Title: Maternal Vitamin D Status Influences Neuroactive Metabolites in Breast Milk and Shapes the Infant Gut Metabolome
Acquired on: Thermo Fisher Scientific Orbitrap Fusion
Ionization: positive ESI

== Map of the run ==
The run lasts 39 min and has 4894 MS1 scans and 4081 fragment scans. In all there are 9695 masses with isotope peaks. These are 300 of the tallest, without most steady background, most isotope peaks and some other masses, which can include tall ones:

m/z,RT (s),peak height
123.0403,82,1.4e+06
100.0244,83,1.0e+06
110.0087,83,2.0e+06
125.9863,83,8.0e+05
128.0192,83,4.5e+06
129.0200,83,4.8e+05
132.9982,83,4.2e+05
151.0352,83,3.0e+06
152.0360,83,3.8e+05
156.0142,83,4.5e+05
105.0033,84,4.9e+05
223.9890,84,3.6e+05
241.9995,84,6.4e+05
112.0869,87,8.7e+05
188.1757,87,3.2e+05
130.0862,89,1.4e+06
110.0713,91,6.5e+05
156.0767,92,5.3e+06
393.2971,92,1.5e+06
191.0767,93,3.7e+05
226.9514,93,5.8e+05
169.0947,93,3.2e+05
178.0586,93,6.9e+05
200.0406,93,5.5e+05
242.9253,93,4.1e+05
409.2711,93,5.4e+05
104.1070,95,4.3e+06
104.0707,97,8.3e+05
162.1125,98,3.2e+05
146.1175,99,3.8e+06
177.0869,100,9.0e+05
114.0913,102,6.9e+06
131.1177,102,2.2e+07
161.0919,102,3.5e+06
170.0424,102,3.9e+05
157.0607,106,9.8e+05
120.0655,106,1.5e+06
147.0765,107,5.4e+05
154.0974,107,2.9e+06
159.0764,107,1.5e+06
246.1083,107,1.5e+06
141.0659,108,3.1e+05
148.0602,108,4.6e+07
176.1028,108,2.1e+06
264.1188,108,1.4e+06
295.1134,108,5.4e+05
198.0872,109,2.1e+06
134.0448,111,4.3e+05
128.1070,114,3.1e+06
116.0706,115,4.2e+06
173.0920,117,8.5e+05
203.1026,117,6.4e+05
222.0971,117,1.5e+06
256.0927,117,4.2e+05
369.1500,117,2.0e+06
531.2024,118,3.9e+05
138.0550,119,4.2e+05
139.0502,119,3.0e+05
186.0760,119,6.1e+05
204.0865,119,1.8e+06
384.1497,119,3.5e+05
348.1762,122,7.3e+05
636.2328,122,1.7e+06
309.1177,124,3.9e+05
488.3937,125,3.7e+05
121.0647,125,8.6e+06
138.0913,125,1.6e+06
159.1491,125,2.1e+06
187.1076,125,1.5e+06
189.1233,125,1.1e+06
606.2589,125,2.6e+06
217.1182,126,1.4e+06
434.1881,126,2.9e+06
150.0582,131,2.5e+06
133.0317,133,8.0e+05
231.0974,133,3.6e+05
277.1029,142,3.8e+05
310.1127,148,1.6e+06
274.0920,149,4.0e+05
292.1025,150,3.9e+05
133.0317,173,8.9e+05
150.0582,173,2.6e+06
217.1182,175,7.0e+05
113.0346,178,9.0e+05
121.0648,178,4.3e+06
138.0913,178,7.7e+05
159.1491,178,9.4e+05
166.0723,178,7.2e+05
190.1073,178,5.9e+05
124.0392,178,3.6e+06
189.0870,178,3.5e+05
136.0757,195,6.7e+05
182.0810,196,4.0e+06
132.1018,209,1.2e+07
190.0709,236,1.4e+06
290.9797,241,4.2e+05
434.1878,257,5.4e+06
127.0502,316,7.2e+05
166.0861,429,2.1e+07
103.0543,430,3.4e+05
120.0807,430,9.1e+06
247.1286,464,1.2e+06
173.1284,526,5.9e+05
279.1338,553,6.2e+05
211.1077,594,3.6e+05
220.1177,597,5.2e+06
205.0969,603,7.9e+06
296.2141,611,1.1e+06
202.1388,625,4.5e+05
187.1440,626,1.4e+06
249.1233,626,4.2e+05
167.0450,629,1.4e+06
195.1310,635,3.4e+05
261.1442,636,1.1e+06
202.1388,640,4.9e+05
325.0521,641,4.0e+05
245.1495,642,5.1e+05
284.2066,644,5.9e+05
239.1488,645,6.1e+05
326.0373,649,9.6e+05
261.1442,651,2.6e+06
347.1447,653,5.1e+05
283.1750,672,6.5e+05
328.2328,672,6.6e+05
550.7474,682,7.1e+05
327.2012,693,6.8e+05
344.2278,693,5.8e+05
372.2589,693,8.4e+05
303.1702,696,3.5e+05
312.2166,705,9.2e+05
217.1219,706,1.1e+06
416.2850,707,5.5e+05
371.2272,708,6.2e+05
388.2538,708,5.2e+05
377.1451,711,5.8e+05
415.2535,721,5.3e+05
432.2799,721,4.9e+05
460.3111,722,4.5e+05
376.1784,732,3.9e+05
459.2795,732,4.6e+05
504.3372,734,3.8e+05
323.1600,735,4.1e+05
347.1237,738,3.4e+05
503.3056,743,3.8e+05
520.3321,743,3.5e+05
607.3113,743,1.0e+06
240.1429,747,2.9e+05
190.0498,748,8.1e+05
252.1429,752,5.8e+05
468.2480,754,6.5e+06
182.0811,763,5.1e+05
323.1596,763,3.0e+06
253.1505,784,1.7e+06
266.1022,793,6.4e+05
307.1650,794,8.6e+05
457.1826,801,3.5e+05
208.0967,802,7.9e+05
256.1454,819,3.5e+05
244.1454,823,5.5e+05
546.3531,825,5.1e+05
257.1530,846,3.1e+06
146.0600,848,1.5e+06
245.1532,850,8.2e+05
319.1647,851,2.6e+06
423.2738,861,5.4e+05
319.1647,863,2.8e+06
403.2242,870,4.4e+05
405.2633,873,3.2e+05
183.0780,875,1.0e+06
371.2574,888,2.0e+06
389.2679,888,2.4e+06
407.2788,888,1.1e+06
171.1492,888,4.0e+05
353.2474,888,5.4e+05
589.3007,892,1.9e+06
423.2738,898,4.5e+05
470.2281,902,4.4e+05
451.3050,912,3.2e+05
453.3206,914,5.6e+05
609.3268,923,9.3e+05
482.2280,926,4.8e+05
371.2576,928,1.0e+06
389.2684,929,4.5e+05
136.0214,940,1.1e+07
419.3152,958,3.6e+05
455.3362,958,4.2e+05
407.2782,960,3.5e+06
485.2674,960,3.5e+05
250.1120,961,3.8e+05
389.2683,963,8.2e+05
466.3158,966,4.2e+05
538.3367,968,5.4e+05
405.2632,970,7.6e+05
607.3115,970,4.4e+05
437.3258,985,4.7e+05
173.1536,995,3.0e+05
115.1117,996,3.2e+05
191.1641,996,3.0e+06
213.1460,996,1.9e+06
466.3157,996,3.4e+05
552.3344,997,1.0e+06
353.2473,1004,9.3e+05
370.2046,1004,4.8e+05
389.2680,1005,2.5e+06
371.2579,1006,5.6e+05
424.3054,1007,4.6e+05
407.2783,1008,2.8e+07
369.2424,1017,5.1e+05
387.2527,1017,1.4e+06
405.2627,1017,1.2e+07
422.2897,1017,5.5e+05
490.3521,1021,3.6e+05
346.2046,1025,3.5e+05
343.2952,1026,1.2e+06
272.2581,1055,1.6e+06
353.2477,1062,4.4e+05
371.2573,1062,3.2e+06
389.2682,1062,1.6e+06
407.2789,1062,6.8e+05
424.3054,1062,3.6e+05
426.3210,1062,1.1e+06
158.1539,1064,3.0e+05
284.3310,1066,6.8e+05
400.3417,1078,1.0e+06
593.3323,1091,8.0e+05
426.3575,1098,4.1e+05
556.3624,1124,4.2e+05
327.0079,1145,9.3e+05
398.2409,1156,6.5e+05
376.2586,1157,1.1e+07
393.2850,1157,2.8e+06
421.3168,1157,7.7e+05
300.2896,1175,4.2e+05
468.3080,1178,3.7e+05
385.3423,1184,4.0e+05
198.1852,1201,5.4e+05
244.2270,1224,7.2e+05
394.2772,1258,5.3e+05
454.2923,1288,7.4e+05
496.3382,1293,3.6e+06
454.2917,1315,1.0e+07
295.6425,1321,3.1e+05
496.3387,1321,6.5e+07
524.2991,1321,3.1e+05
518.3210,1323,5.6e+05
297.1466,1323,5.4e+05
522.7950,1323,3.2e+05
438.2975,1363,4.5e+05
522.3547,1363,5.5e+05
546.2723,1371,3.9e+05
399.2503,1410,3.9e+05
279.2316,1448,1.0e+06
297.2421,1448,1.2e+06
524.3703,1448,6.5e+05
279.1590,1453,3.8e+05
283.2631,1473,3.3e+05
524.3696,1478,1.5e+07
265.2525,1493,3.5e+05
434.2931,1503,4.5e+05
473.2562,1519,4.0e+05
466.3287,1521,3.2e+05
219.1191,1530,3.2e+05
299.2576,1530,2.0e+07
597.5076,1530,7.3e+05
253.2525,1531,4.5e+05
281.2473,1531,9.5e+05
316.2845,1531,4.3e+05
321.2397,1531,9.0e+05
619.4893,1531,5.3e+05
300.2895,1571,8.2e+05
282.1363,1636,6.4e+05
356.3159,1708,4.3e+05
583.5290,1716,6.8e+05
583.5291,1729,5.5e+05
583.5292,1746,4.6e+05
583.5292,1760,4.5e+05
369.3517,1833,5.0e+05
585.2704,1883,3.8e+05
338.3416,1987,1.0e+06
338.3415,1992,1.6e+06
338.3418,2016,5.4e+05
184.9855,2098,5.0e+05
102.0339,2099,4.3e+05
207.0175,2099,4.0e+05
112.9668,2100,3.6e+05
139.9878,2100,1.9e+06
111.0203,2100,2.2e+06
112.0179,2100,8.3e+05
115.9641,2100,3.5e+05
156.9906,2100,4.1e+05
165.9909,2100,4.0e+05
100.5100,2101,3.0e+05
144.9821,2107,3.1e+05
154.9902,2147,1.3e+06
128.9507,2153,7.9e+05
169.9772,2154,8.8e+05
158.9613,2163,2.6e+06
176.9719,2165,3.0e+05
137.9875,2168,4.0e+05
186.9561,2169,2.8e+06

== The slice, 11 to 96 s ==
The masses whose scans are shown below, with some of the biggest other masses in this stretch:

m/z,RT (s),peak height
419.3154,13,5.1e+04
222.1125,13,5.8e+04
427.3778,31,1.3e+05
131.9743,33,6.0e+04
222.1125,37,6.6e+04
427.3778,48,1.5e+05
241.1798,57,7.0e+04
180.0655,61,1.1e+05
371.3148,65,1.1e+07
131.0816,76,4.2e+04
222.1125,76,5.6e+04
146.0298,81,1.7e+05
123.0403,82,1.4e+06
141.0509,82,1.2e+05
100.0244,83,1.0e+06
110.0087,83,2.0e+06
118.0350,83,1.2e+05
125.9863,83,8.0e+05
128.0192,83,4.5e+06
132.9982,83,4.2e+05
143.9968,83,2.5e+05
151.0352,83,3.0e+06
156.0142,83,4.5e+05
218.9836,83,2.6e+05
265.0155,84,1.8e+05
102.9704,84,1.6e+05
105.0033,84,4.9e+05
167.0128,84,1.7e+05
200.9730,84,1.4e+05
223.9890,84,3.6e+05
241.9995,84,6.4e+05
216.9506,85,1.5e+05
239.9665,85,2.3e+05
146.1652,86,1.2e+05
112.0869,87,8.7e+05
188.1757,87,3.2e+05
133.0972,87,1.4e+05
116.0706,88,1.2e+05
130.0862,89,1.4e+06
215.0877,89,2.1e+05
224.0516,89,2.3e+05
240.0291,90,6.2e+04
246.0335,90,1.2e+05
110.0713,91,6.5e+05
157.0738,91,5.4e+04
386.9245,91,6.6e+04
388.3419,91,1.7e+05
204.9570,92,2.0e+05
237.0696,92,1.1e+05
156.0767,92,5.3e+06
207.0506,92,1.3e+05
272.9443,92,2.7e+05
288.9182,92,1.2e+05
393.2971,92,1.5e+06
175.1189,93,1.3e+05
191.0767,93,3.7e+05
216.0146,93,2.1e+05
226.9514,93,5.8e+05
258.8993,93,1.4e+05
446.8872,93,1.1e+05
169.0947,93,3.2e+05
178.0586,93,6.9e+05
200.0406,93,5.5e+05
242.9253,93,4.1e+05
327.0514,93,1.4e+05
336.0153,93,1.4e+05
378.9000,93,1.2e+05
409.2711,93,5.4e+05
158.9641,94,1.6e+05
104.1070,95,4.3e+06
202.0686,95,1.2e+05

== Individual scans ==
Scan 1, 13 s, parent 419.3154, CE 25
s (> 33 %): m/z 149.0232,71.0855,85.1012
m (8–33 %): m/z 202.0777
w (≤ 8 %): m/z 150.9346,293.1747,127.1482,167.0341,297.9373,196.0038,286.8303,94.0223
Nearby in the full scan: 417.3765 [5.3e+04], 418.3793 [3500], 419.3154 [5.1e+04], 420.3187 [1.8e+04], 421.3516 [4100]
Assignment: Ion formula C26H43O4+; adduct and structure open. Likely class: Benzene and substituted derivatives.
Annotated peaks:
- 71.0855: C5H11+
- 85.1012: C6H13+
- 127.1482: C9H19+
- 149.0232: C8H5O3+
- 167.0341: C8H7O4+
- 293.1747: C17H25O4+

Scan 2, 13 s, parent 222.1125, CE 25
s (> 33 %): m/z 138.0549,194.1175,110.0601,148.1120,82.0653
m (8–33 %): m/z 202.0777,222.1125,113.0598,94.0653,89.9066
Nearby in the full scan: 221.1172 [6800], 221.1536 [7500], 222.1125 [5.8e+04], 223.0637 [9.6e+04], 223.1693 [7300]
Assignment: Ion C12H16NO3+, likely [M+H]+ of C12H15NO3; structure open.
Ranked candidates for C12H15NO3 [M+H]+:
- CCC(C)C1C(=O)OCc2ccc(C=O)n21 (0.24)
- Cc1ccc(C=O)n1C1C(=O)OC(C)C1C (in silico) (0.03)
- not listed (0.73)
Annotated peaks:
- 82.0653: C5H8N+
- 94.0653: C6H8N+
- 110.0601: C6H8NO+
- 113.0598: C6H9O2+
- 138.0549: C7H8NO2+ (loss of C5H8O)
- 148.1120: C10H14N+ (loss of C2H2O3)
- 194.1175: C11H16NO2+ (loss of CO)
- 222.1125: precursor

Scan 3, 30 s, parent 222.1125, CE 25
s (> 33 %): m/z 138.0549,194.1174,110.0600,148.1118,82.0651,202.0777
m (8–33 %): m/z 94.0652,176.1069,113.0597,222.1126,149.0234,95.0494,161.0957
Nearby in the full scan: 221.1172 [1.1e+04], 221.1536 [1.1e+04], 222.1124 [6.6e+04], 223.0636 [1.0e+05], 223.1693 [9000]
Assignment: Ion C12H16NO3+, likely [M+H]+ of C12H15NO3; structure open.
Ranked candidates for C12H15NO3 [M+H]+:
- CCC(C)C1C(=O)OCc2ccc(C=O)n21 (0.24)
- Cc1ccc(C=O)n1C1C(=O)OC(C)C1C (in silico) (0.03)
- not listed (0.73)
Annotated peaks:
- 82.0651: C5H8N+
- 94.0652: C6H8N+
- 95.0494: C6H7O+
- 110.0600: C6H8NO+
- 113.0597: C6H9O2+
- 138.0549: C7H8NO2+ (loss of C5H8O)
- 148.1118: C10H14N+ (loss of C2H2O3)
- 149.0234: C8H5O3+ (loss of C4H11N)
- 161.0957: C11H13O+ (loss of CH3NO2)
- 176.1069: C11H14NO+ (loss of CH2O2)
- 194.1174: C11H16NO2+ (loss of CO)
- 222.1126: precursor

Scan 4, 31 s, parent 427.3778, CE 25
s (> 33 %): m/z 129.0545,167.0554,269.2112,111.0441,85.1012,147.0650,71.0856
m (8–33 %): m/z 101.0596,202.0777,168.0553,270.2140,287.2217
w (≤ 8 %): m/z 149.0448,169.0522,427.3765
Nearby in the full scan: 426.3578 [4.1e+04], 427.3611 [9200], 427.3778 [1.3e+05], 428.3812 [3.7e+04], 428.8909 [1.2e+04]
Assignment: Ion C26H51O4+, likely [M+H]+ of C26H50O4; structure open.
Ranked candidates for C26H50O4 [M+H]+:
- bis(8-methylnonyl) hexanedioate, CC(C)CCCCCCCOC(=O)CCCCC(=O)OCCCCCCCC(C)C (0.21)
- didecyl hexanedioate, CCCCCCCCCCOC(=O)CCCCC(=O)OCCCCCCCCCC (0.05)
- CC(C)CCCC(C)CCOC(=O)CCCCC(=O)OCCC(C)CCCC(C)C (in silico) (0.04)
- bis(5-methyl-2-propan-2-ylhexyl) hexanedioate, CC(C)CCC(COC(=O)CCCCC(=O)OCC(CCC(C)C)C(C)C)C(C)C (0.04)
- bis(2-ethyloctyl) hexanedioate, CCCCCCC(CC)COC(=O)CCCCC(=O)OCC(CC)CCCCCC (0.04)
- not listed (0.62)
Annotated peaks:
- 71.0856: C5H11+
- 85.1012: C6H13+
- 101.0596: C5H9O2+
- 111.0441: C6H7O2+
- 129.0545: C6H9O3+
- 147.0650: C6H11O4+
- 269.2112: C16H29O3+
- 287.2217: C16H31O4+
- 427.3765: precursor

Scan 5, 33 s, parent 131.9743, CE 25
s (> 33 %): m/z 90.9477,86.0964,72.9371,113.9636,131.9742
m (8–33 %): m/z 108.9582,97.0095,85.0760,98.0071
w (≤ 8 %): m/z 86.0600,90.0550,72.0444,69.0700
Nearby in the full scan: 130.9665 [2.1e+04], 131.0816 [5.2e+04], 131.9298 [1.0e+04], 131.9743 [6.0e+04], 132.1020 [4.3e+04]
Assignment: Reads as iron adduct ion (FeC2H6NO2+). The spectrum may be mixed.

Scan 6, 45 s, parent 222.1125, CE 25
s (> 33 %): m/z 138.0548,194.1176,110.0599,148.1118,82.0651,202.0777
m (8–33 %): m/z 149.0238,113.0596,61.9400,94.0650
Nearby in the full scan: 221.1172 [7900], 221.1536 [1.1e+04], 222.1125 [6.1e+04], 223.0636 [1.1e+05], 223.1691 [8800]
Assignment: Ion C12H16NO3+, likely [M+H]+ of C12H15NO3; structure open.
Ranked candidates for C12H15NO3 [M+H]+:
- CCC(C)C1C(=O)OCc2ccc(C=O)n21 (0.24)
- Cc1ccc(C=O)n1C1C(=O)OC(C)C1C (in silico) (0.03)
- not listed (0.73)
Annotated peaks:
- 82.0651: C5H8N+
- 94.0650: C6H8N+
- 110.0599: C6H8NO+
- 113.0596: C6H9O2+
- 138.0548: C7H8NO2+ (loss of C5H8O)
- 148.1118: C10H14N+ (loss of C2H2O3)
- 149.0238: C8H5O3+ (loss of C4H11N)
- 194.1176: C11H16NO2+ (loss of CO)

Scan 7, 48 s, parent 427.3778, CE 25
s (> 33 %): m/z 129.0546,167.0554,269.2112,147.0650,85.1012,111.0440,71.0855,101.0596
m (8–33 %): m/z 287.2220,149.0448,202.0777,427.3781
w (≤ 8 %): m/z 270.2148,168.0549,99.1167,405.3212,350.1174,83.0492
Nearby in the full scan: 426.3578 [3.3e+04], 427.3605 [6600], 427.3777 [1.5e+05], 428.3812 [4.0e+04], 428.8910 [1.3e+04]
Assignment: Ion C26H51O4+, likely [M+H]+ of C26H50O4; structure open. Likely class: Fatty Acyls.
Ranked candidates for C26H50O4 [M+H]+:
- bis(8-methylnonyl) hexanedioate, CC(C)CCCCCCCOC(=O)CCCCC(=O)OCCCCCCCC(C)C (0.21)
- didecyl hexanedioate, CCCCCCCCCCOC(=O)CCCCC(=O)OCCCCCCCCCC (0.05)
- CC(C)CCCC(C)CCOC(=O)CCCCC(=O)OCCC(C)CCCC(C)C (in silico) (0.04)
- bis(5-methyl-2-propan-2-ylhexyl) hexanedioate, CC(C)CCC(COC(=O)CCCCC(=O)OCC(CCC(C)C)C(C)C)C(C)C (0.04)
- bis(2-ethyloctyl) hexanedioate, CCCCCCC(CC)COC(=O)CCCCC(=O)OCC(CC)CCCCCC (0.04)
- not listed (0.62)
Annotated peaks:
- 71.0855: C5H11+
- 83.0492: C5H7O+
- 85.1012: C6H13+
- 99.1167: C7H15+
- 101.0596: C5H9O2+
- 111.0440: C6H7O2+
- 129.0546: C6H9O3+
- 147.0650: C6H11O4+
- 269.2112: C16H29O3+
- 287.2220: C16H31O4+
- 427.3781: precursor

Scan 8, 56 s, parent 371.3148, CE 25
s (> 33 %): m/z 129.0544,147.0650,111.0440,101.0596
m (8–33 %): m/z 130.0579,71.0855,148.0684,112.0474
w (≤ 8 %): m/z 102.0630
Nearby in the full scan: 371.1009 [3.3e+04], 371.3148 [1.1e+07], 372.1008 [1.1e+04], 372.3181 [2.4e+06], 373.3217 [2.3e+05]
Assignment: Level 2: Di(2-ethylhexyl) adipate | C22H42O4 | [M+H]+ | CCCCC(CC)COC(=O)CCCCC(=O)OCC(CC)CCCC.
Annotated peaks:
- 71.0855: C5H11+
- 101.0596: C5H9O2+
- 111.0440: C6H7O2+
- 129.0544: C6H9O3+
- 147.0650: C6H11O4+

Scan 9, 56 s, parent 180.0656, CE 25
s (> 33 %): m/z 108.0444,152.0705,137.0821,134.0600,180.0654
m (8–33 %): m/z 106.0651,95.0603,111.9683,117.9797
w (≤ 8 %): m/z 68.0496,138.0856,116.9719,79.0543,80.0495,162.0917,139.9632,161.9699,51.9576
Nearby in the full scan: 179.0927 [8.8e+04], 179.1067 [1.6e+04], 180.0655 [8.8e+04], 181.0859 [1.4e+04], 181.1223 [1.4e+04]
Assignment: Ion formula C9H10NO3+; adduct and structure open.
Ranked candidates:
- 2-[2-formyl-5-(hydroxymethyl)pyrrol-1-yl]propanoic acid, CC(C(=O)O)n1c(C=O)ccc1CO as [M+H-H2O]+ (in silico) (0.13)
- CC1C(=O)OCc2ccc(C=O)n21 as [M+H]+ (0.11)
- not listed (0.76)
Annotated peaks:
- 68.0496: C4H6N+
- 79.0543: C6H7+
- 80.0495: C5H6N+
- 106.0651: C7H8N+ (loss of C2H2O3)
- 108.0444: C6H6NO+ (loss of C3H4O2)
- 134.0600: C8H8NO+ (loss of CH2O2)
- 152.0705: C8H10NO2+ (loss of CO)
- 180.0654: precursor

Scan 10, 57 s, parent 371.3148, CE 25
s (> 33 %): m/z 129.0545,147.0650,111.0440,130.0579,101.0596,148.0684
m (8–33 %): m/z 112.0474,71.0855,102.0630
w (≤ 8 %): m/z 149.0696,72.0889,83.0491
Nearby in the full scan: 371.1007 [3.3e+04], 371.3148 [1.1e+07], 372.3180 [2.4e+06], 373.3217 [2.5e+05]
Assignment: Level 3: C22H42O4 | [M+H]+ | Di(2-ethylhexyl) adipate or isomer | CCCCC(CC)COC(=O)CCCCC(=O)OCC(CC)CCCC. (Fatty Acyls).
Annotated peaks:
- 71.0855: C5H11+
- 83.0491: C5H7O+
- 101.0596: C5H9O2+
- 111.0440: C6H7O2+
- 129.0545: C6H9O3+
- 147.0650: C6H11O4+

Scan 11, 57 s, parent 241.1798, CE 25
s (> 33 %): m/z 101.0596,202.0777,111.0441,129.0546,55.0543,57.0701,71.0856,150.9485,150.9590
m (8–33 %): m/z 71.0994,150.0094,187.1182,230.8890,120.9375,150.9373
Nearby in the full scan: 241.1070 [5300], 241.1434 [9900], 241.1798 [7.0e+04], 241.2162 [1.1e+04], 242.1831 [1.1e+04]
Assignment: Ion formula C14H25O3+; adduct and structure open. Another ion of the same compound would help confirm this.
Annotated peaks:
- 55.0543: C4H7+
- 57.0701: C4H9+
- 71.0856: C5H11+
- 101.0596: C5H9O2+
- 111.0441: C6H7O2+
- 129.0546: C6H9O3+

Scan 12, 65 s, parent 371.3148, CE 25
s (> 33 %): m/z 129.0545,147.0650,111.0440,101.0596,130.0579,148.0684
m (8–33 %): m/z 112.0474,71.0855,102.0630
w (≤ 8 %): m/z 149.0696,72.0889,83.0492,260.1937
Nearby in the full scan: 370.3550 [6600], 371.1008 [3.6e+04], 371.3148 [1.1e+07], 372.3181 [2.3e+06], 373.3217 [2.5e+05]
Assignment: Tentative: Di(2-ethylhexyl) adipate (C22H42O4, [M+H]+), CCCCC(CC)COC(=O)CCCCC(=O)OCC(CC)CCCC, or a close isomer.
Annotated peaks:
- 71.0855: C5H11+
- 83.0492: C5H7O+
- 101.0596: C5H9O2+
- 111.0440: C6H7O2+
- 129.0545: C6H9O3+
- 147.0650: C6H11O4+

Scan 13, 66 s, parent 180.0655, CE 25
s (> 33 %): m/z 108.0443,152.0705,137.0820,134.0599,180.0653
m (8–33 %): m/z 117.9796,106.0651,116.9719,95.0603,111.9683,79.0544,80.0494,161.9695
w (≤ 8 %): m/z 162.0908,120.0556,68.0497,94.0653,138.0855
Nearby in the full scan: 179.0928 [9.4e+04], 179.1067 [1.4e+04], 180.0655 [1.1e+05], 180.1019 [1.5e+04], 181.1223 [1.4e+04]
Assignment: Ion formula C9H10NO3+; adduct and structure open.
Ranked candidates:
- 2-[2-formyl-5-(hydroxymethyl)pyrrol-1-yl]propanoic acid, CC(C(=O)O)n1c(C=O)ccc1CO as [M+H-H2O]+ (in silico) (0.13)
- CC1C(=O)OCc2ccc(C=O)n21 as [M+H]+ (0.11)
- not listed (0.76)
Annotated peaks:
- 68.0497: C4H6N+
- 79.0544: C6H7+
- 80.0494: C5H6N+
- 94.0653: C6H8N+ (loss of C3H2O3)
- 106.0651: C7H8N+ (loss of C2H2O3)
- 108.0443: C6H6NO+ (loss of C3H4O2)
- 134.0599: C8H8NO+ (loss of CH2O2)
- 152.0705: C8H10NO2+ (loss of CO)
- 180.0653: precursor

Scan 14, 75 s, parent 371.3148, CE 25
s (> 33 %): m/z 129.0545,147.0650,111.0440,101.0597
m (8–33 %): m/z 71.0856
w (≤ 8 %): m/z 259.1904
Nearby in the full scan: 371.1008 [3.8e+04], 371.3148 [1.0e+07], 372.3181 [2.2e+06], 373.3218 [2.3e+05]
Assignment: Level 2: Di(2-ethylhexyl) adipate | C22H42O4 | [M+H]+ | CCCCC(CC)COC(=O)CCCCC(=O)OCC(CC)CCCC.
Annotated peaks:
- 71.0856: C5H11+
- 101.0597: C5H9O2+
- 111.0440: C6H7O2+
- 129.0545: C6H9O3+
- 147.0650: C6H11O4+
- 259.1904: C14H27O4+

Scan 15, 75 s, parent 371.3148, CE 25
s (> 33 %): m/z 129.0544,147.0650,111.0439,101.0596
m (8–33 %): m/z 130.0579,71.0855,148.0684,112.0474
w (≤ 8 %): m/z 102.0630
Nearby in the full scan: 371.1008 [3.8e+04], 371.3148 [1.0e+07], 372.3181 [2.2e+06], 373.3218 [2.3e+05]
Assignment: Di(2-ethylhexyl) adipate, C22H42O4, [M+H]+, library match (level 2). SMILES CCCCC(CC)COC(=O)CCCCC(=O)OCC(CC)CCCC.
Annotated peaks:
- 71.0855: C5H11+
- 101.0596: C5H9O2+
- 111.0439: C6H7O2+
- 129.0544: C6H9O3+
- 147.0650: C6H11O4+

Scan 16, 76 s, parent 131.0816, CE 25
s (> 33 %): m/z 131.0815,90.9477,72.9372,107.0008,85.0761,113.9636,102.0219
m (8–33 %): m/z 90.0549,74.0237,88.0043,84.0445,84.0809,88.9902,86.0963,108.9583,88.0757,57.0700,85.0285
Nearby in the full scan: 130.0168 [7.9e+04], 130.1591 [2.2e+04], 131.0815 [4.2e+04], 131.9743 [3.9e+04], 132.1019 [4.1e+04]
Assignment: Best ion formula, uncertain: C5H11N2O2+. The call may need more than this one scan. Much of the strong signal is not assigned to this ion.

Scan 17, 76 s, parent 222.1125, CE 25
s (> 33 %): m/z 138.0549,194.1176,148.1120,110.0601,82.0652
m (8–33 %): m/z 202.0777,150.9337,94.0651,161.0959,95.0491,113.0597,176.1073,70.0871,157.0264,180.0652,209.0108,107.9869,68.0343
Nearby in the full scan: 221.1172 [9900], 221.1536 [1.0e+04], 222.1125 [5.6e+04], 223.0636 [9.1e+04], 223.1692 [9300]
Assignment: Ion C12H16NO3+, likely [M+H]+ of C12H15NO3; structure open.
Ranked candidates for C12H15NO3 [M+H]+:
- CCC(C)C1C(=O)OCc2ccc(C=O)n21 (0.23)
- Cc1ccc(C=O)n1C1C(=O)OC(C)C1C (in silico) (0.03)
- not listed (0.74)
Annotated peaks:
- 82.0652: C5H8N+
- 94.0651: C6H8N+
- 95.0491: C6H7O+
- 110.0601: C6H8NO+
- 113.0597: C6H9O2+
- 138.0549: C7H8NO2+ (loss of C5H8O)
- 148.1120: C10H14N+ (loss of C2H2O3)
- 161.0959: C11H13O+ (loss of CH3NO2)
- 176.1073: C11H14NO+ (loss of CH2O2)
- 180.0652: C9H10NO3+ (loss of C3H6)
- 194.1176: C11H16NO2+ (loss of CO)

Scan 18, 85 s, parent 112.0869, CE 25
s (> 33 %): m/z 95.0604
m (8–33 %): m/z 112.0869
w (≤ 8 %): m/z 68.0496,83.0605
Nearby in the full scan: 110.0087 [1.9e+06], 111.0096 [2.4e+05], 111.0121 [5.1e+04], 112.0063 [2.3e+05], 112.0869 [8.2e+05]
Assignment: Best structure, with high confidence: Histamine, NCCc1c[nH]cn1 (C5H9N3, [M+H]+). Likely class: Organonitrogen compounds.
Ranked candidates for C5H9N3 [M+H]+:
- Histamine, NCCc1c[nH]cn1 (0.97)
- not listed (0.03)
Annotated peaks:
- 68.0496: C4H6N+ (loss of CH4N2)
- 83.0605: C4H7N2+ (loss of CH3N)
- 95.0604: C5H7N2+ (loss of NH3)
- 112.0869: precursor

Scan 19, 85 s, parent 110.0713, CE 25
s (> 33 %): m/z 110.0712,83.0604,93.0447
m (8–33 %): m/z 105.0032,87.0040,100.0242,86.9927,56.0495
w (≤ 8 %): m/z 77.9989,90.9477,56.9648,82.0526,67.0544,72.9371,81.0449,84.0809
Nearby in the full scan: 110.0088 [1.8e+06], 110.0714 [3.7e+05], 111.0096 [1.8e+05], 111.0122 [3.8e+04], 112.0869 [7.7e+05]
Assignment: Ion formula C5H8N3+; adduct and structure open. May be an in-source fragment.
Annotated peaks:
- 56.0495: C3H6N+ (loss of C2H2N2)
- 81.0449: C4H5N2+ (loss of CH3N)
- 83.0604: C4H7N2+ (loss of HCN)
- 93.0447: C5H5N2+ (loss of NH3)
- 110.0712: precursor

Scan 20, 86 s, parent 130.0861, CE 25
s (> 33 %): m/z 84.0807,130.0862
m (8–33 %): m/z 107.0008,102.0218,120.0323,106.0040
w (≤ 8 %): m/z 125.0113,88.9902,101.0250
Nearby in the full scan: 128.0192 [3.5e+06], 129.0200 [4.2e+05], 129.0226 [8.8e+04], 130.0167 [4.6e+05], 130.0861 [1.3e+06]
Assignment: Ion C6H12NO2+, likely [M+H]+ of C6H11NO2; structure open. Likely class: Carboxylic acids and derivatives.
Ranked candidates for C6H11NO2 [M+H]+:
- Pipecolic acid, O=C(O)C1CCCCN1 (0.12)
- cycloleucine, NC1(C(=O)O)CCCC1 (0.05)
- 2-iminohexanoic acid, CCCCC(=N)C(=O)O (0.03)
- not listed (0.80)
Annotated peaks:
- 84.0807: C5H10N+ (loss of CH2O2)
- 130.0862: precursor

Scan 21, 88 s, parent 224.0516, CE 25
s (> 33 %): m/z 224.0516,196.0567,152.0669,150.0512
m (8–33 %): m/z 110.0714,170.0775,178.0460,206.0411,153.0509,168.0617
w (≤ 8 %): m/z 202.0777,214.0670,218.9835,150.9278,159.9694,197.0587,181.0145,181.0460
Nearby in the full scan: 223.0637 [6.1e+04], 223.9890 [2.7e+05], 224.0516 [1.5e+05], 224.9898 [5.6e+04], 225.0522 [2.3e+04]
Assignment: Neutral losses: H2O to 206.0411, CO to 196.0567, CH2O2 to 178.0460, C2H2O3 to 150.0512. Formula: undetermined. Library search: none. The spectrum may be mixed.

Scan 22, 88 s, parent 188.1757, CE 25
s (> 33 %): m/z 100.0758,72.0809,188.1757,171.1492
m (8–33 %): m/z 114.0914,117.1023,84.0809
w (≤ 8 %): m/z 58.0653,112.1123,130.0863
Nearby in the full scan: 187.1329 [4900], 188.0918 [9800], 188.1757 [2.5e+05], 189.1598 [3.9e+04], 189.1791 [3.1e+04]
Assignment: [M+H]+, C9H21N3O, C(CCCN)NCCCNC(C)=O, N1-Acetylspermidine [level 2].
Annotated peaks:
- 58.0653: C3H8N+
- 72.0809: C4H10N+
- 84.0809: C5H10N+
- 100.0758: C5H10NO+ (loss of C4H12N2)
- 112.1123: C7H14N+ (loss of C2H8N2O)
- 114.0914: C6H12NO+ (loss of C3H10N2)
- 117.1023: C5H13N2O+ (loss of C4H9N)
- 171.1492: C9H19N2O+ (loss of NH3)
- 188.1757: precursor

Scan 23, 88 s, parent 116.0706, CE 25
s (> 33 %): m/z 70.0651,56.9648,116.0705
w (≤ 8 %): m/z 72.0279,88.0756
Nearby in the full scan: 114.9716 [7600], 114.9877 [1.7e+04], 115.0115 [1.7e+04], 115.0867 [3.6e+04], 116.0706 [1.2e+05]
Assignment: Best structure, with high confidence: Proline, O=C(O)C1CCCN1 (C5H9NO2, [M+H]+). Likely class: Carboxylic acids and derivatives.
Ranked candidates for C5H9NO2 [M+H]+:
- Proline, O=C(O)C1CCCN1 (0.92)
- not listed (0.08)
Annotated peaks:
- 70.0651: C4H8N+ pyrrolinium (proline/pyrrolidine immonium)
- 88.0756: C4H10NO+ (loss of CO)
- 116.0705: precursor

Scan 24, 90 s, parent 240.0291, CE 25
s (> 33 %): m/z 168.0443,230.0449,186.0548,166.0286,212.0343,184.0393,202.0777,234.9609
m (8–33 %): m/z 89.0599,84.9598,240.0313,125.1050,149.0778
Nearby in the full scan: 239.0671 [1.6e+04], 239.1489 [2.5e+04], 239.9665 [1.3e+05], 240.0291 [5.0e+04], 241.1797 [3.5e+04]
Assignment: Neutral losses: CO to 212.0343, C2H2O3 to 166.0286. Fragments with one fitting formula: 89.0599 C4H9O2+. Often a marker: 89.0599 (polyethylene glycol unit); isomers are possible. Formula: undetermined. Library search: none. The spectrum may be mixed.

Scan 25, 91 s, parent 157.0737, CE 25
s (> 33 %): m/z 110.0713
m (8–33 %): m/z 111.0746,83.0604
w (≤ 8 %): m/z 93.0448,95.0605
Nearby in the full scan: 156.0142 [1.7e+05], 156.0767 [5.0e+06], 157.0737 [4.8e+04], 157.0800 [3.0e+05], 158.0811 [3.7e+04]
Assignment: Fragments with one fitting formula: 110.0713 C5H8N3+, 95.0605 C5H7N2+, 93.0448 C5H5N2+, 83.0604 C4H7N2+. Often a marker: 110.0713 (histidine immonium); isomers are possible. Formula: undetermined. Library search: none. The spectrum may be mixed.

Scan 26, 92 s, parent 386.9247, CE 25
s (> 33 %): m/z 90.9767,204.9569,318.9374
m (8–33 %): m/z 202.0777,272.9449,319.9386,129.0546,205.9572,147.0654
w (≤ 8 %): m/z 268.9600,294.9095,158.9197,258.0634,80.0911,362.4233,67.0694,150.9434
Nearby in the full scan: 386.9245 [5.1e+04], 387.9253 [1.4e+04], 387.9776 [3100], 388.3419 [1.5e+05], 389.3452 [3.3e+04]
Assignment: Likely inorganic or metal-containing ion.

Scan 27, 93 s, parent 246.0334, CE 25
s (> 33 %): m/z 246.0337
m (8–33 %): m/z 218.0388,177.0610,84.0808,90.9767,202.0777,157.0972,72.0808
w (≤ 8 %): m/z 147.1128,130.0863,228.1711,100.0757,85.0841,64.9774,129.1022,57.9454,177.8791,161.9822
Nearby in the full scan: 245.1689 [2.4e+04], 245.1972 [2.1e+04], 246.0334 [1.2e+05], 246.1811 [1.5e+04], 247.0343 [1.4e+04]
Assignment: Neutral losses: CO to 218.0388. Formula: undetermined. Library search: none.

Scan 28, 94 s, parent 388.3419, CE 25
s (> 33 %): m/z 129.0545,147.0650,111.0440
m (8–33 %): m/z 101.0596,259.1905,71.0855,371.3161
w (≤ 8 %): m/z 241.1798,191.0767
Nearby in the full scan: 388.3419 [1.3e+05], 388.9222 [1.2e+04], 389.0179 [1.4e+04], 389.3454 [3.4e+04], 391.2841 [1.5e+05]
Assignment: [M+NH4]+ of C22H42O4: Di(2-ethylhexyl) adipate, CCCCC(CC)COC(=O)CCCCC(=O)OCC(CC)CCCC, or an isomer much like it. Likely class: Fatty Acyls.
Ranked candidates for C22H42O4 [M+NH4]+:
- Di(2-ethylhexyl) adipate, CCCCC(CC)COC(=O)CCCCC(=O)OCC(CC)CCCC (0.45)
- not listed (0.55)
Annotated peaks:
- 71.0855: C5H11+
- 101.0596: C5H9O2+
- 111.0440: C6H7O2+
- 129.0545: C6H9O3+
- 147.0650: C6H11O4+
- 259.1905: C14H27O4+
- 371.3161: C22H43O4+ (loss of NH3)

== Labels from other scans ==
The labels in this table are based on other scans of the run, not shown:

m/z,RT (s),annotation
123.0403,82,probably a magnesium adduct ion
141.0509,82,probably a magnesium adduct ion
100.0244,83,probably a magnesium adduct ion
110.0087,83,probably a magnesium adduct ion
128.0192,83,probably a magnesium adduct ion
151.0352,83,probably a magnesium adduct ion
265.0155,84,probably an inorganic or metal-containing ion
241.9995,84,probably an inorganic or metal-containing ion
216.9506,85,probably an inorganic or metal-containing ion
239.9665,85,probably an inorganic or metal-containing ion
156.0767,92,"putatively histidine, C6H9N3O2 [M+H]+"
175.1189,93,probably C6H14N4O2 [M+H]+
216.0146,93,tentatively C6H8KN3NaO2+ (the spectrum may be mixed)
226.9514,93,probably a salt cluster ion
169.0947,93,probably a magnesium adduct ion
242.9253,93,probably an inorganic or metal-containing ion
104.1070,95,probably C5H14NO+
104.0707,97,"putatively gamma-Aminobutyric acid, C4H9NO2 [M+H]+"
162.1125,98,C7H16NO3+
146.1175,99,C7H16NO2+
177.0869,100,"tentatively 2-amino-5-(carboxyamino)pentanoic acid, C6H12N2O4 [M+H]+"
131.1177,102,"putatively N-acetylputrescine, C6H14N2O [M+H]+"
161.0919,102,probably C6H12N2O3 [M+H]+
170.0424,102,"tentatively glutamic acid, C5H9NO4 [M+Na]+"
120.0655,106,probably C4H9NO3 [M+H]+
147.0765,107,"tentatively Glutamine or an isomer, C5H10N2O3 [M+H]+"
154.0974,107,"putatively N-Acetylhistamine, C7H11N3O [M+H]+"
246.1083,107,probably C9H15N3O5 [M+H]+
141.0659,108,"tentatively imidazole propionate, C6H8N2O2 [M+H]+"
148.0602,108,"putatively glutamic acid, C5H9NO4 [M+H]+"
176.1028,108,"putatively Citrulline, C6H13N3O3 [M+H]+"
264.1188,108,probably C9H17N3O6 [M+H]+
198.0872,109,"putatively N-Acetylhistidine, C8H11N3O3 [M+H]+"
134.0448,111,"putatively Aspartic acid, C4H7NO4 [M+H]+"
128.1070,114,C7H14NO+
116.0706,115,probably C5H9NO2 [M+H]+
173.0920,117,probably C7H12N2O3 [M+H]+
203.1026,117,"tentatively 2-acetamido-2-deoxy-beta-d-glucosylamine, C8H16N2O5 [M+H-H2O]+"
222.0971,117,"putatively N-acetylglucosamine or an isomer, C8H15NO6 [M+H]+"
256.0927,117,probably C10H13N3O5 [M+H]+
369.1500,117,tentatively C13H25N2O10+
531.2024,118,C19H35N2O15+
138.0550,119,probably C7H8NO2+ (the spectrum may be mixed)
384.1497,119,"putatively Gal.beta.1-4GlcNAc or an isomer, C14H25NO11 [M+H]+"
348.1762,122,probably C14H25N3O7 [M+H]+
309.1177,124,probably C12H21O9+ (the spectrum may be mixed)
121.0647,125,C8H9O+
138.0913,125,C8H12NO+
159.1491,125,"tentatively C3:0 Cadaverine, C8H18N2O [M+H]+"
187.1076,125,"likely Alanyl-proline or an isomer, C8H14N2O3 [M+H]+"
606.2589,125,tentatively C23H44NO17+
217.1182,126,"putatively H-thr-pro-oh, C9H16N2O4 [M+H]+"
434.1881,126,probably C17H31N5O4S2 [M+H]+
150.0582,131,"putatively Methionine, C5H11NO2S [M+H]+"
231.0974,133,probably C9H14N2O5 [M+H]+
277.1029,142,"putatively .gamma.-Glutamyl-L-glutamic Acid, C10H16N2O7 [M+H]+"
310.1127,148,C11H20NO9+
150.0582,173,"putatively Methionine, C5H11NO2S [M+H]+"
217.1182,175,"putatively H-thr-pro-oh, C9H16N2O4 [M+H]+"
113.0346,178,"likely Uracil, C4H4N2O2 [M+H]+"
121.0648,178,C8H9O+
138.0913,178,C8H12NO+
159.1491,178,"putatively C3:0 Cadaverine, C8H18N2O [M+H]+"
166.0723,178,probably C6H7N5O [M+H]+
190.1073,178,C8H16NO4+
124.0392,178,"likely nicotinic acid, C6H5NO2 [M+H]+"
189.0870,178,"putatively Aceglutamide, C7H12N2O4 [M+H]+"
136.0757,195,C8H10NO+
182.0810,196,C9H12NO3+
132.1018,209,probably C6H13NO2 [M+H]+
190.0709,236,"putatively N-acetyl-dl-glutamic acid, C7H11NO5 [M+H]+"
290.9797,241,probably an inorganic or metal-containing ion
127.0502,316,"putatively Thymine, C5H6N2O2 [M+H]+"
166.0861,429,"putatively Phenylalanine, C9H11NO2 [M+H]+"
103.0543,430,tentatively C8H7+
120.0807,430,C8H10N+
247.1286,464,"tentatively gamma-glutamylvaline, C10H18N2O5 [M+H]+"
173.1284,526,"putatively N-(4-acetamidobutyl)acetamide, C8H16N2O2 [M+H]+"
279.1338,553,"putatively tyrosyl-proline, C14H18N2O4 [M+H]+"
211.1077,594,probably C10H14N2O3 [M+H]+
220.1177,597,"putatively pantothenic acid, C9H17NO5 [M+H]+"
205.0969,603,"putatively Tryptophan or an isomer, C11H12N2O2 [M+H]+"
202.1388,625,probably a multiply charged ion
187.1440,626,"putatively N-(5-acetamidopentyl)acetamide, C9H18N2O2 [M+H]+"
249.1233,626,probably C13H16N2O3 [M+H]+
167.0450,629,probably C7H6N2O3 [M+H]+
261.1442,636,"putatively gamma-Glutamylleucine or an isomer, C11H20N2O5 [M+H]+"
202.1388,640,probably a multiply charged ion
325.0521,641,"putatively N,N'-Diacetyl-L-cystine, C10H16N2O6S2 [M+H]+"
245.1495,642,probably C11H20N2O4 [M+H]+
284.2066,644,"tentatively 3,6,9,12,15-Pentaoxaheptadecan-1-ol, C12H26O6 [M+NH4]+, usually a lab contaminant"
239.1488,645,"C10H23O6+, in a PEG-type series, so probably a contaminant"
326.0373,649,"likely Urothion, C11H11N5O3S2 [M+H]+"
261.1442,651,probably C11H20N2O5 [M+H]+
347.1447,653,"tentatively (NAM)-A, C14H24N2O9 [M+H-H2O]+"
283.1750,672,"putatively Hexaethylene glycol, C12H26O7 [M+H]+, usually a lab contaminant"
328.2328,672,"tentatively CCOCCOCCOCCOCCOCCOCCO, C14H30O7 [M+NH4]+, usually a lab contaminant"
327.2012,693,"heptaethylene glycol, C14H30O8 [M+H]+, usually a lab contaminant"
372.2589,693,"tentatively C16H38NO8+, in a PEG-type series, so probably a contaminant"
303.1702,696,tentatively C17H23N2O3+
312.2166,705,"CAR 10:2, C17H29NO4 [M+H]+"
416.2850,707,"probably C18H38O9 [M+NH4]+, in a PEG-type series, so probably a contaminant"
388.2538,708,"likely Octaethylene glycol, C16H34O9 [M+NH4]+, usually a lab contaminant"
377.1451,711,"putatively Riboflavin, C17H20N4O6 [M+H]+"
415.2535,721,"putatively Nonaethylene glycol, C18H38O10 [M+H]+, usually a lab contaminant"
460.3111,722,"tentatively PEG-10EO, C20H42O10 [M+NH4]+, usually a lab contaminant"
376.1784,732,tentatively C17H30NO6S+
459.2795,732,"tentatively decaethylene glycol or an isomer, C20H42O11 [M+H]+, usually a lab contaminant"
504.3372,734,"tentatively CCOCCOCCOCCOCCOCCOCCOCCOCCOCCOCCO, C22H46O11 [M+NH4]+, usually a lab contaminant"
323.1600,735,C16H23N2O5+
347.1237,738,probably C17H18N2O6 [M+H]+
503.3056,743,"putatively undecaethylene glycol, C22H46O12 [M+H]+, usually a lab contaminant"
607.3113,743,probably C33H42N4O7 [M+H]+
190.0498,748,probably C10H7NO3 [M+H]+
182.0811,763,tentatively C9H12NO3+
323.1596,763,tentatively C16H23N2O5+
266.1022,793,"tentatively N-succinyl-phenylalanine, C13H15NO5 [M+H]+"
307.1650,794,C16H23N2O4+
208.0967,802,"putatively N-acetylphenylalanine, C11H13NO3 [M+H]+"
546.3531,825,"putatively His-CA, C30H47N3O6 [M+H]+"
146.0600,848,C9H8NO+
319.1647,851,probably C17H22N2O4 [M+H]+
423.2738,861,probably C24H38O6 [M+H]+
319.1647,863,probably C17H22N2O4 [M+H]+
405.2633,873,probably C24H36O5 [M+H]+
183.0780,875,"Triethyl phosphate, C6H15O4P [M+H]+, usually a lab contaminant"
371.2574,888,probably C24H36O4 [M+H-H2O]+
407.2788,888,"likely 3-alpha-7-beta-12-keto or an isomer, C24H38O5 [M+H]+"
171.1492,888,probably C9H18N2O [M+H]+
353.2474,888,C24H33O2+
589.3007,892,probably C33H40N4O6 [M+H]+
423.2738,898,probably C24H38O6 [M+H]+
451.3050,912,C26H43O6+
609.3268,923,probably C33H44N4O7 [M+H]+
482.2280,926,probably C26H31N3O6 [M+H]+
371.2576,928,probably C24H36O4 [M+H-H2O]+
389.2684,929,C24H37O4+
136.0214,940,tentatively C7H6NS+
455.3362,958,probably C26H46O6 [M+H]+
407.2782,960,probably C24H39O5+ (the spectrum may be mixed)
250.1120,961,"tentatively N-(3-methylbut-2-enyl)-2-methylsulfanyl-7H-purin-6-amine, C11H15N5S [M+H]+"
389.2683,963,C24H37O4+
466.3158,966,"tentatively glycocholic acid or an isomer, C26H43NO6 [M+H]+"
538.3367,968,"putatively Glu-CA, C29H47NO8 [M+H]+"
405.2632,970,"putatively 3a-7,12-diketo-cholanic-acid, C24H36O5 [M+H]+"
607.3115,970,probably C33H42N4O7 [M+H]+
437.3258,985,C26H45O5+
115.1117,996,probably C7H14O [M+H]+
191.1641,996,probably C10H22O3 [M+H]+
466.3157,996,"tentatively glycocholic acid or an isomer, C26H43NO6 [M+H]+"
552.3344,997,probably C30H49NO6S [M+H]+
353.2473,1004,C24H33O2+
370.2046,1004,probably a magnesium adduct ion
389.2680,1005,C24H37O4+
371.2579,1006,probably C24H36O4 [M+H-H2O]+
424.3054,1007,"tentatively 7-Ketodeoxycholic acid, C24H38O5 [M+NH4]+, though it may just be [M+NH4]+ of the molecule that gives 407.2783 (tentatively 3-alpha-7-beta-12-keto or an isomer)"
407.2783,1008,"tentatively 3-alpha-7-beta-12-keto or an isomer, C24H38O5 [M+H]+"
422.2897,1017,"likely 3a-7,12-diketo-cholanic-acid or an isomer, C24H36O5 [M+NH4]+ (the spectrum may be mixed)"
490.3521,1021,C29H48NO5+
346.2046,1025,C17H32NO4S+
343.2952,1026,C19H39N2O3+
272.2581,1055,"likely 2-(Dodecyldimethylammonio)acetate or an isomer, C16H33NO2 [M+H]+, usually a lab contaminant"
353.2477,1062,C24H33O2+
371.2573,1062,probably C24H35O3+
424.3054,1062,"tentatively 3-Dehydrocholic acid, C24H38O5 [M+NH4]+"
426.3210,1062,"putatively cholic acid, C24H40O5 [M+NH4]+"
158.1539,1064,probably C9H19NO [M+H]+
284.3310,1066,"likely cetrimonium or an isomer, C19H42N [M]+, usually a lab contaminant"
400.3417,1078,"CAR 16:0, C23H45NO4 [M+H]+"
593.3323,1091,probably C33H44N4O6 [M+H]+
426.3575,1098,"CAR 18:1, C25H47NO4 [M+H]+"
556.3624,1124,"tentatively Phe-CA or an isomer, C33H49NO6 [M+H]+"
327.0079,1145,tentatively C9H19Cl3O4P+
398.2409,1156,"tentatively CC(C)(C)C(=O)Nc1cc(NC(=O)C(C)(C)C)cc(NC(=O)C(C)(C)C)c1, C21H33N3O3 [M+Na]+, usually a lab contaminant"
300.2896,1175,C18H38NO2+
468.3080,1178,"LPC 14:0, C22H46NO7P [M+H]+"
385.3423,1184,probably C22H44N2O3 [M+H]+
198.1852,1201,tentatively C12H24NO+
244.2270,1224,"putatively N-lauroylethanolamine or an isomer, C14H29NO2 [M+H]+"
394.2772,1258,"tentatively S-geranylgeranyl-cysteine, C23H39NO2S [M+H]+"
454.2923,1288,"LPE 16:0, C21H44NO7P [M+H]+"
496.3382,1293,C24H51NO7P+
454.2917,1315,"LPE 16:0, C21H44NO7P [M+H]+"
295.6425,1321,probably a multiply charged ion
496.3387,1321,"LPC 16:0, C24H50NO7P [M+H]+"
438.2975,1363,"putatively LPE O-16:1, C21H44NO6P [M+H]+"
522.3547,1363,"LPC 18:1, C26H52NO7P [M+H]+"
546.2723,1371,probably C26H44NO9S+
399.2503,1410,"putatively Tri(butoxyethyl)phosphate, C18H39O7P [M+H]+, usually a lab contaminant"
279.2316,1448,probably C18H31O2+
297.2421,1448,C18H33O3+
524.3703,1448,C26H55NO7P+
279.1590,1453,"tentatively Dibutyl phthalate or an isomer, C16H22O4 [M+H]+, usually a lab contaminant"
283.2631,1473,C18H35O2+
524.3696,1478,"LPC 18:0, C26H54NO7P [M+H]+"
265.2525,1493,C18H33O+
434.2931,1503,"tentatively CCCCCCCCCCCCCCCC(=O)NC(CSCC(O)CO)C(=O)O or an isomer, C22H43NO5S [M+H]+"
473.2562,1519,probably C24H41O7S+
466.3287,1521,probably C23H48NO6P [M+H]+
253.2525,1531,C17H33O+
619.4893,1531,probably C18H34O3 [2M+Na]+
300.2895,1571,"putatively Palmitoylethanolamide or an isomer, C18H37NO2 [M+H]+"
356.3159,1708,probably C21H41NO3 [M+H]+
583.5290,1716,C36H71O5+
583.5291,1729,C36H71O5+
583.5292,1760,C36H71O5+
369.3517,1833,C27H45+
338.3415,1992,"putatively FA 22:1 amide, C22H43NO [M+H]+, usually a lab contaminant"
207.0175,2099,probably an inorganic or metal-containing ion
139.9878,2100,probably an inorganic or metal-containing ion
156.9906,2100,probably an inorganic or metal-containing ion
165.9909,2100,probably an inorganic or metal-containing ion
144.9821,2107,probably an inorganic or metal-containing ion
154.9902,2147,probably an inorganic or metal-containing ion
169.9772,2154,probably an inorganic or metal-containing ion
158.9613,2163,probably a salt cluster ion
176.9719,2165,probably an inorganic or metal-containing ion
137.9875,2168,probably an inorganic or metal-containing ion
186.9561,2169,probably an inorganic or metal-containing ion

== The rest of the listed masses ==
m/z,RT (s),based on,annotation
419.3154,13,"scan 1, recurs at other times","C26H43O4+ (perhaps background, or a peak's tail)"
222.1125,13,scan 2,probably C12H15NO3 [M+H]+
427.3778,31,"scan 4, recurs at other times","probably C26H50O4 [M+H]+ (perhaps background, or a peak's tail)"
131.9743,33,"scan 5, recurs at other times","probably an iron adduct ion (perhaps background, or a peak's tail)"
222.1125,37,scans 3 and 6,probably C12H15NO3 [M+H]+
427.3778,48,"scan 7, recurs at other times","probably C26H50O4 [M+H]+ (perhaps background, or a peak's tail)"
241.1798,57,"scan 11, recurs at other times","probably C14H25O3+ (perhaps background, or a peak's tail)"
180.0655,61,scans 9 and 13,C9H10NO3+
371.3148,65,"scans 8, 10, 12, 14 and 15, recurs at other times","putatively Di(2-ethylhexyl) adipate, C22H42O4 [M+H]+, usually a lab contaminant (perhaps background, or a peak's tail)"
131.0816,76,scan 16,tentatively C5H11N2O2+ (the spectrum may be mixed)
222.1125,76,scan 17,probably C12H15NO3 [M+H]+
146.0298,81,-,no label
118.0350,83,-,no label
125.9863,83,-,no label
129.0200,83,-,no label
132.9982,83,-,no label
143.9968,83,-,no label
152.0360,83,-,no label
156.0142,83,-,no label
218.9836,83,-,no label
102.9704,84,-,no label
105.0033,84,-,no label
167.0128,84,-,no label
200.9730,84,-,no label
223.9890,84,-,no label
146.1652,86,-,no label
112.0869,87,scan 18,"Histamine, C5H9N3 [M+H]+"
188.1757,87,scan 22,"putatively N1-Acetylspermidine, C9H21N3O [M+H]+"
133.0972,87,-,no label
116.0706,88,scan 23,"Proline, C5H9NO2 [M+H]+"
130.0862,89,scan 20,probably C6H11NO2 [M+H]+
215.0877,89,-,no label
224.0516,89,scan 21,no label
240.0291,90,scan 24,no label
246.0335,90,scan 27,no label
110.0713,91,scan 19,C5H8N3+
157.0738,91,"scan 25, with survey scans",probably an isotope peak of 156.0767
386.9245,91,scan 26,probably an inorganic or metal-containing ion
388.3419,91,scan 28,"Di(2-ethylhexyl) adipate or an isomer, C22H42O4 [M+NH4]+, usually a lab contaminant"
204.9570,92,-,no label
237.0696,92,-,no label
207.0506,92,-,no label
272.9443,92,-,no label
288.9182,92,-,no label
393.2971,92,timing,"probably [M+Na]+ of the molecule that gives 388.3419 (Di(2-ethylhexyl) adipate or an isomer), usually a lab contaminant"
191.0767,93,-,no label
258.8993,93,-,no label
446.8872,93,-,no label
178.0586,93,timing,probably [M+Na]+ of the molecule that gives 156.0767 (putatively histidine)
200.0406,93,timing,probably [M+2Na-H]+ of the molecule that gives 156.0767 (putatively histidine)
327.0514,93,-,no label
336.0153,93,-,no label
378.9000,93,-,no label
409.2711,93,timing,"probably [M+K]+ of the molecule that gives 388.3419 (Di(2-ethylhexyl) adipate or an isomer), usually a lab contaminant"
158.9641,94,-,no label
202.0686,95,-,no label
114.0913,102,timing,probably [M+H-NH3]+ of the molecule that gives 131.1177 (putatively N-acetylputrescine)
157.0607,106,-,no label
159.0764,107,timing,probably [M+H-NH3]+ of the molecule that gives 176.1028 (putatively Citrulline)
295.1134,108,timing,probably [2M+H]+ of the molecule that gives 148.0602 (putatively glutamic acid)
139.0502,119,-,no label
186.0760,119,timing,probably [M+H-2H2O]+ of the molecule that gives 222.0971 (putatively N-acetylglucosamine or an isomer)
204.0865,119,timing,probably [M+H-H2O]+ of the molecule that gives 222.0971 (putatively N-acetylglucosamine or an isomer)
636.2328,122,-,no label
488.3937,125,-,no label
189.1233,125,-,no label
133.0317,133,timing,probably [M+H-NH3]+ of the molecule that gives 150.0582 (putatively Methionine)
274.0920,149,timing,probably [M+H-2H2O]+ of the molecule that gives 310.1127 (C11H19NO9)
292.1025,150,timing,probably [M+H-H2O]+ of the molecule that gives 310.1127 (C11H19NO9)
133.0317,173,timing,probably [M+H-NH3]+ of the molecule that gives 150.0582 (putatively Methionine)
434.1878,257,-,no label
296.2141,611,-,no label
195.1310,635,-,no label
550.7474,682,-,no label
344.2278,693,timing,"probably [M+NH4]+ of the molecule that gives 327.2012 (heptaethylene glycol), usually a lab contaminant"
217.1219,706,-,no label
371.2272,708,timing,"probably [M+H]+ of the molecule that gives 388.2538 (likely Octaethylene glycol), usually a lab contaminant"
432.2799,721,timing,"probably [M+NH4]+ of the molecule that gives 415.2535 (putatively Nonaethylene glycol), usually a lab contaminant"
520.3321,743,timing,"probably [M+NH4]+ of the molecule that gives 503.3056 (putatively undecaethylene glycol), usually a lab contaminant"
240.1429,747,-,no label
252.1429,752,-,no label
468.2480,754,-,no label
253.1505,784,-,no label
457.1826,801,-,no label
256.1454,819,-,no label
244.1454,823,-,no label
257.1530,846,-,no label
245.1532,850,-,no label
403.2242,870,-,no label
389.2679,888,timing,probably [M+H-H2O]+ of the molecule that gives 407.2788 (likely 3-alpha-7-beta-12-keto or an isomer)
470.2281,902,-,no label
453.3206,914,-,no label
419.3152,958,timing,probably [M+H-2H2O]+ of the molecule that gives 455.3362 (C26H46O6)
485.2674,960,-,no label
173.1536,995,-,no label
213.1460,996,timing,probably [M+Na]+ of the molecule that gives 191.1641 (C10H22O3)
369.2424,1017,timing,"probably [M+H-2H2O]+ of the molecule that gives 422.2897 (likely 3a-7,12-diketo-cholanic-acid or an isomer)"
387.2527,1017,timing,"probably [M+H-H2O]+ of the molecule that gives 422.2897 (likely 3a-7,12-diketo-cholanic-acid or an isomer)"
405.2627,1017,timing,"probably [M+H]+ of the molecule that gives 422.2897 (likely 3a-7,12-diketo-cholanic-acid or an isomer)"
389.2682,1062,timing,probably [M+H-H2O]+ of the molecule that gives 424.3054 (tentatively 3-Dehydrocholic acid)
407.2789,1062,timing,probably [M+H]+ of the molecule that gives 424.3054 (tentatively 3-Dehydrocholic acid)
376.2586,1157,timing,"probably [M+H]+ of the molecule that gives 398.2409 (C21H33N3O3), usually a lab contaminant"
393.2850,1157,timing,"probably [M+NH4]+ of the molecule that gives 398.2409 (C21H33N3O3), usually a lab contaminant"
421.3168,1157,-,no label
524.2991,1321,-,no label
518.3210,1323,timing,probably [M+Na]+ of the molecule that gives 496.3387 (LPC 16:0)
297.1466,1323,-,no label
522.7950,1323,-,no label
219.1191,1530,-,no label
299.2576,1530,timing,probably [M+H]+ of the molecule that gives 619.4893 (C18H34O3)
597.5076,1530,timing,probably [2M+H]+ of the molecule that gives 619.4893 (C18H34O3)
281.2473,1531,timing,probably [M+H-H2O]+ of the molecule that gives 619.4893 (C18H34O3)
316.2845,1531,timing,probably [M+NH4]+ of the molecule that gives 619.4893 (C18H34O3)
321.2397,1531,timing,probably [M+Na]+ of the molecule that gives 619.4893 (C18H34O3)
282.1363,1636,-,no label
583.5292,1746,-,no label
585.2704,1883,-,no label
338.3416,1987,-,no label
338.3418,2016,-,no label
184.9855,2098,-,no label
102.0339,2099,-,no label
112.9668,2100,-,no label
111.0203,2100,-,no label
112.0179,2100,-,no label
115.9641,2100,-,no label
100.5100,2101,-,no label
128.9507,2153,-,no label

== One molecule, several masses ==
- At 91 s, 3 masses probably come from one molecule, Di(2-ethylhexyl) adipate or an isomer (C22H42O4), usually a lab contaminant: 388.3419 [M+NH4]+, 393.2971 [M+Na]+ and 409.2711 [M+K]+.
- At 92 s, 3 masses probably come from one molecule, putatively histidine (C6H9N3O2): 156.0767 [M+H]+, 178.0586 [M+Na]+ and 200.0406 [M+2Na-H]+.
- At 102 s, 2 masses probably come from one molecule, putatively N-acetylputrescine (C6H14N2O): 131.1177 [M+H]+ and 114.0913 [M+H-NH3]+.
- At 108 s, 2 masses probably come from one molecule, putatively glutamic acid (C5H9NO4): 148.0602 [M+H]+ and 295.1134 [2M+H]+.
- At 108 s, 2 masses probably come from one molecule, putatively Citrulline (C6H13N3O3): 176.1028 [M+H]+ and 159.0764 [M+H-NH3]+.
- At 117 s, 3 masses probably come from one molecule, putatively N-acetylglucosamine or an isomer (C8H15NO6): 222.0971 [M+H]+, 204.0865 [M+H-H2O]+ and 186.0760 [M+H-2H2O]+.
- At 131 s, 2 masses probably come from one molecule, putatively Methionine (C5H11NO2S): 150.0582 [M+H]+ and 133.0317 [M+H-NH3]+.
- At 148 s, 3 masses probably come from one molecule, C11H19NO9: 310.1127 [M+H]+, 292.1025 [M+H-H2O]+ and 274.0920 [M+H-2H2O]+.
- At 173 s, 2 masses probably come from one molecule, putatively Methionine (C5H11NO2S): 150.0582 [M+H]+ and 133.0317 [M+H-NH3]+.
- At 693 s, 2 masses probably come from one molecule, heptaethylene glycol (C14H30O8), usually a lab contaminant: 327.2012 [M+H]+ and 344.2278 [M+NH4]+.
- At 708 s, 2 masses probably come from one molecule, likely Octaethylene glycol (C16H34O9), usually a lab contaminant: 388.2538 [M+NH4]+ and 371.2272 [M+H]+.
- At 721 s, 2 masses probably come from one molecule, putatively Nonaethylene glycol (C18H38O10), usually a lab contaminant: 415.2535 [M+H]+ and 432.2799 [M+NH4]+.
- At 743 s, 2 masses probably come from one molecule, putatively undecaethylene glycol (C22H46O12), usually a lab contaminant: 503.3056 [M+H]+ and 520.3321 [M+NH4]+.
- At 888 s, 2 masses probably come from one molecule, likely 3-alpha-7-beta-12-keto or an isomer (C24H38O5): 407.2788 [M+H]+ and 389.2679 [M+H-H2O]+.
- At 958 s, 2 masses probably come from one molecule, C26H46O6: 455.3362 [M+H]+ and 419.3152 [M+H-2H2O]+.
- At 996 s, 2 masses probably come from one molecule, C10H22O3: 191.1641 [M+H]+ and 213.1460 [M+Na]+.
- At 1017 s, 4 masses probably come from one molecule, likely 3a-7,12-diketo-cholanic-acid or an isomer (C24H36O5): 422.2897 [M+NH4]+, 405.2627 [M+H]+, 387.2527 [M+H-H2O]+ and 369.2424 [M+H-2H2O]+.
- At 1062 s, 3 masses probably come from one molecule, tentatively 3-Dehydrocholic acid (C24H38O5): 424.3054 [M+NH4]+, 407.2789 [M+H]+ and 389.2682 [M+H-H2O]+.
- At 1156 s, 3 masses probably come from one molecule, tentatively CC(C)(C)C(=O)Nc1cc(NC(=O)C(C)(C)C)cc(NC(=O)C(C)(C)C)c1 (C21H33N3O3), usually a lab contaminant: 398.2409 [M+Na]+, 376.2586 [M+H]+ and 393.2850 [M+NH4]+.
- At 1321 s, 2 masses probably come from one molecule, LPC 16:0 (C24H50NO7P): 496.3387 [M+H]+ and 518.3210 [M+Na]+.
- At 1531 s, 6 masses probably come from one molecule, C18H34O3: 619.4893 [2M+Na]+, 299.2576 [M+H]+, 321.2397 [M+Na]+, 316.2845 [M+NH4]+, 281.2473 [M+H-H2O]+ and 597.5076 [2M+H]+.